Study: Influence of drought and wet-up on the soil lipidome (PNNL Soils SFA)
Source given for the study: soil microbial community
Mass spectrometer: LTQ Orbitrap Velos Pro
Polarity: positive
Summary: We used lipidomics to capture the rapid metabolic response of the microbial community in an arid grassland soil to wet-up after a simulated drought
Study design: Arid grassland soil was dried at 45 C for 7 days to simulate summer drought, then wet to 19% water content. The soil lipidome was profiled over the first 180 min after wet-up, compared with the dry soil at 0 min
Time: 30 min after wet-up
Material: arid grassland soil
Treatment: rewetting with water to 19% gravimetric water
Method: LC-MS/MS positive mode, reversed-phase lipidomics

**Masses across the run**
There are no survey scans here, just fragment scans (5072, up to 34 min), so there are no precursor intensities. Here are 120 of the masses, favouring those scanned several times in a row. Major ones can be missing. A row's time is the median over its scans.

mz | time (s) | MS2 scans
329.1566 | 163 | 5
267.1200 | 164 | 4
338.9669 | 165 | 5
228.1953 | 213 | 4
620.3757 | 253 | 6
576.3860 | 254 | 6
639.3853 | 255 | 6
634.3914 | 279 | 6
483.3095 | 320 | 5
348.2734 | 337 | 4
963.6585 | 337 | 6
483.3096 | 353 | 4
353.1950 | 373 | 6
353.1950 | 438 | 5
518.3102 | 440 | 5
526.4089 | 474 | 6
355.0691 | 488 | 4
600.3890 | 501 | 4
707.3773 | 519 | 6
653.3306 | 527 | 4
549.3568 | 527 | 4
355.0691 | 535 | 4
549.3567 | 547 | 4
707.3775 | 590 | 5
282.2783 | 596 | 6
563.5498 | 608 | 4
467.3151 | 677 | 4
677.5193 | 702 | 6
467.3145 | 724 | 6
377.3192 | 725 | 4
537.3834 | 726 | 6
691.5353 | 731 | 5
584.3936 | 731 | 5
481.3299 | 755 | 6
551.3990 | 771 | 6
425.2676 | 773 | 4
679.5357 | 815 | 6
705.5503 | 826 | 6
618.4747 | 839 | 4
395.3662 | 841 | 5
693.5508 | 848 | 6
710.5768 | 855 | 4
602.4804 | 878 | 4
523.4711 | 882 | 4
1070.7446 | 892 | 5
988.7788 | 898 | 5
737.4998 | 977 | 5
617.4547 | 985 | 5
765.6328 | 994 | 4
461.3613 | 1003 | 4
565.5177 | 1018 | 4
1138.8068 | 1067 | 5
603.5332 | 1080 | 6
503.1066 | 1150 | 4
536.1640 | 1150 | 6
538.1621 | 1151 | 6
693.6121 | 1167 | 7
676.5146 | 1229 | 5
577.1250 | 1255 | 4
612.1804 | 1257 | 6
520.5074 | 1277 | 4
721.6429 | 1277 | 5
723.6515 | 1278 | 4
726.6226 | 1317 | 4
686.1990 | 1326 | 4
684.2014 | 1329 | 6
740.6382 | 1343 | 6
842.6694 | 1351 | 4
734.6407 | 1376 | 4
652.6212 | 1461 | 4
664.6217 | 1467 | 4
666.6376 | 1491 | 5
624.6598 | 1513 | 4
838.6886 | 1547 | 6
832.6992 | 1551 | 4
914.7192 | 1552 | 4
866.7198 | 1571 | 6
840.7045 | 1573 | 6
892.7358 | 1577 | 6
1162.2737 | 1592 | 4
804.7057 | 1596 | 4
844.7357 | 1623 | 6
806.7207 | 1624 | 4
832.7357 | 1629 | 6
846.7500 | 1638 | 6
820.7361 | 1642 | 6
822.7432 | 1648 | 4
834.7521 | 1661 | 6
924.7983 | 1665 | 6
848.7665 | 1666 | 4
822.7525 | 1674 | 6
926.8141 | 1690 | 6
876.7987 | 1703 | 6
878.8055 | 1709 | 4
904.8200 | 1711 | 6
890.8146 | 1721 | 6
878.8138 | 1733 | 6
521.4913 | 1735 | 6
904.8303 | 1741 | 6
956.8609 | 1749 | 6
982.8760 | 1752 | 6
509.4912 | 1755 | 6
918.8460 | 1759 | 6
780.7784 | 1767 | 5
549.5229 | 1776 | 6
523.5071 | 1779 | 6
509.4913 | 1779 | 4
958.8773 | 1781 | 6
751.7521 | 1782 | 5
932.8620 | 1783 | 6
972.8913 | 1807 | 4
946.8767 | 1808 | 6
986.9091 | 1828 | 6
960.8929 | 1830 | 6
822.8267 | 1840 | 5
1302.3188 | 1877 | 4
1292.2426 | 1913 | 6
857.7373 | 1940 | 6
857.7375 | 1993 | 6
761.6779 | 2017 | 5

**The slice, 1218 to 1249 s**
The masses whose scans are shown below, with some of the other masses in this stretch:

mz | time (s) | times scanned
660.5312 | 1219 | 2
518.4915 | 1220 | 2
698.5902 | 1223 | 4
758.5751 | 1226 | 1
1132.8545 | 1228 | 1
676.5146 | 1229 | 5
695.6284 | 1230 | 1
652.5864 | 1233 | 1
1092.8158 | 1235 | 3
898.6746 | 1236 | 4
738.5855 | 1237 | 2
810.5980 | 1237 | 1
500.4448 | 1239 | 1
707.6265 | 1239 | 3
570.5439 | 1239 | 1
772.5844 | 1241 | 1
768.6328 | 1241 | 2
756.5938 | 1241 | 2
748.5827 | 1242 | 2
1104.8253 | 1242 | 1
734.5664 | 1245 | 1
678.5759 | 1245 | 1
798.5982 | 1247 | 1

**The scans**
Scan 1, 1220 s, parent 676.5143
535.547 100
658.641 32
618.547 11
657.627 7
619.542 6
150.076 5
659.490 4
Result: Likely inorganic or metal-containing ion. A better scan would help confirm this. Confidence 0.78.

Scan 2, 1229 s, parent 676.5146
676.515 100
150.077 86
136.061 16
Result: Likely inorganic or metal-containing ion. A better scan would help confirm this. Confidence 0.78.

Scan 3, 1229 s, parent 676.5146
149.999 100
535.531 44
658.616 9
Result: Likely inorganic or metal-containing ion. A better scan would help confirm this. Confidence 0.78.

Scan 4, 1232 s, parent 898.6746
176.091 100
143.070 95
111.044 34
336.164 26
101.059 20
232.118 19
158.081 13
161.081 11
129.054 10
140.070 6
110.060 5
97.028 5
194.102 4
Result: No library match. No formula scored well. By mass alone: 161.081 C7H13O4+, 158.081 C7H12NO3+, 143.070 C7H11O3+, 140.070 C7H10NO2+, 129.054 C6H9O3+, 111.044 C6H7O2+, 110.060 C6H8NO+, 101.059 C5H9O2+.

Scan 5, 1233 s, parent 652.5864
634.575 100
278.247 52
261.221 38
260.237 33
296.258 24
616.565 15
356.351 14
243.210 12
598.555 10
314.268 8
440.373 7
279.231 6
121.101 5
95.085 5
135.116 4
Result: Likely formula C40H77NO5 ([M+H]+, ion C40H78NO5+). Confidence 0.99.
Fragment ions:
634.575: C40H76NO4+
616.565: C40H74NO3+
598.555: C40H72NO2+
440.373: C26H50NO4+
356.351: C22H46NO2+
314.268: C18H36NO3+
296.258: C18H34NO2+
279.231: C18H31O2+
278.247: C18H32NO+
261.221: C18H29O+
260.237: C18H30N+
243.210: C18H27+
135.116: C10H15+
121.101: C9H13+
95.085: C7H11+

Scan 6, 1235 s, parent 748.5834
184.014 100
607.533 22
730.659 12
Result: Best ion formula, uncertain: C41H83NO8P+. Confidence 0.55.
Fragment ions:
184.014: C7H7NO3P+

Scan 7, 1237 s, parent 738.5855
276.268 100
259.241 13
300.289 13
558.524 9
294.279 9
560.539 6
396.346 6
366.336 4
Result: Likely formula C43H79NO8 ([M+H]+, ion C43H80NO8+). Confidence 0.93.
Fragment ions:
560.539: C37H70NO2+
558.524: C37H68NO2+
396.346: C24H46NO3+
366.336: C23H44NO2+
300.289: C18H38NO2+
294.279: C19H36NO+
276.268: C19H34N+
259.241: C19H31+

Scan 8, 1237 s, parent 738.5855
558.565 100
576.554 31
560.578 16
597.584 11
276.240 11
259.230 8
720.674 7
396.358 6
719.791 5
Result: Composition C43H80NO8+; not identified further. A better scan would help confirm this.

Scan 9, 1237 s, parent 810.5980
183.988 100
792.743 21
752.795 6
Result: Best ion formula, uncertain: C46H85NO8P+.

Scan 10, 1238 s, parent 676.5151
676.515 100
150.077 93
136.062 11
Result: Likely inorganic or metal-containing ion. A better scan would help confirm this. Confidence 0.78.

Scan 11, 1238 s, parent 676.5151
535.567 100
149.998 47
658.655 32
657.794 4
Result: Likely inorganic or metal-containing ion. A better scan would help confirm this. Confidence 0.78.

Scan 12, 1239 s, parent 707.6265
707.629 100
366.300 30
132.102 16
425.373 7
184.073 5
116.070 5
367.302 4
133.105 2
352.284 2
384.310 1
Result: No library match. Tentative formulas, best first: C43H83N2O5+, score 0.62. Under C43H83N2O5+: assigned product ions: 425.373 C25H49N2O3+, 384.310 C22H42NO4+, 366.300 C22H40NO3+, 352.284 C21H38NO3+, 132.102 C6H14NO2+, 116.070 C5H10NO2+.

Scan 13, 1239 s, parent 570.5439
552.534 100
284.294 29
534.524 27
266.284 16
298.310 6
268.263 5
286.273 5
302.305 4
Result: Likely formula C35H71NO4 ([M+H]+, ion C35H72NO4+). Confidence 0.98.
Fragment ions:
552.534: C35H70NO3+
534.524: C35H68NO2+
302.305: C18H40NO2+
298.310: C19H40NO+
286.273: C17H36NO2+
284.294: C18H38NO+
268.263: C17H34NO+
266.284: C18H36N+

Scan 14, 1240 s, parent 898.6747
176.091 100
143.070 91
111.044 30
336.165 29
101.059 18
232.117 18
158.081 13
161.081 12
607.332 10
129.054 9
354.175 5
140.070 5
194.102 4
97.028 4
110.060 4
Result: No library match. No formula scored well. By mass alone: 158.081 C7H12NO3+, 143.070 C7H11O3+, 140.070 C7H10NO2+, 129.054 C6H9O3+, 111.044 C6H7O2+, 101.059 C5H9O2+.

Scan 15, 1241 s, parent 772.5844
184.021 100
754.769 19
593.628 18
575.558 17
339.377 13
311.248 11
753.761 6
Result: Best ion formula, uncertain: C43H83NO8P+. A better scan would help confirm this.

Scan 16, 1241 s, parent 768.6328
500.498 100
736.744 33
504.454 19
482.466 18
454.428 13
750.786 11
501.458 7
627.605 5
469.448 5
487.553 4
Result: Best ion formula, uncertain: C45H86NO8+. A better scan would help confirm this.

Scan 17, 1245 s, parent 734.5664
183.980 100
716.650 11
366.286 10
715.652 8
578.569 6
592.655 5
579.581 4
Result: Composition C40H81NO8P+; not identified further. A better scan would help confirm this.

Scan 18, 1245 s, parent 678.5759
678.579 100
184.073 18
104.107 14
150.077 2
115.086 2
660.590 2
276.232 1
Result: Likely formula C38H80NO6P ([M+H]+, ion C38H81NO6P+). Confidence 0.96. Likely class: Glycerophospholipids.
Fragment ions:
678.579: precursor
276.232: C18H30NO+
184.073: C5H15NO4P+
104.107: C5H14NO+

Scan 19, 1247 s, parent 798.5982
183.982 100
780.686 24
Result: Best ion formula, uncertain: C45H85NO8P+. Much of the strong signal is not assigned to this ion.

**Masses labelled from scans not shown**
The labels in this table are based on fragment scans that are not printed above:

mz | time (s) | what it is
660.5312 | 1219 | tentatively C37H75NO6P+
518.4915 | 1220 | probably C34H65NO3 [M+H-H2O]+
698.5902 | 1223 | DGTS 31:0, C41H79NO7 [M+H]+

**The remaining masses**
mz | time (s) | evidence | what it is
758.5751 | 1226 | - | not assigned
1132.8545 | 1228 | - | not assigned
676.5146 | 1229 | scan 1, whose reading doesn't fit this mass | not assigned
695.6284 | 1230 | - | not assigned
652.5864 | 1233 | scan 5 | probably C40H77NO5 [M+H]+
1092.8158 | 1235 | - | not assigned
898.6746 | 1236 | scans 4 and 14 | not assigned
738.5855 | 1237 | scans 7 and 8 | probably C43H79NO8 [M+H]+
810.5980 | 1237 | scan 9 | tentatively C46H85NO8P+
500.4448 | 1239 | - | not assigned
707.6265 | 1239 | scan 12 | not assigned
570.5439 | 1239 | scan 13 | probably C35H71NO4 [M+H]+
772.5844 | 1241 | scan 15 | tentatively C43H83NO8P+
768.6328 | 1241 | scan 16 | tentatively C45H86NO8+
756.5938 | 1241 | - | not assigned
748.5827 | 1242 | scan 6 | tentatively C41H83NO8P+
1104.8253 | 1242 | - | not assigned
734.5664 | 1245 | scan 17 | probably C40H81NO8P+
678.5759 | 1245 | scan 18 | probably C38H80NO6P [M+H]+
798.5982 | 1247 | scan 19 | tentatively C45H85NO8P+ (the spectrum may be mixed)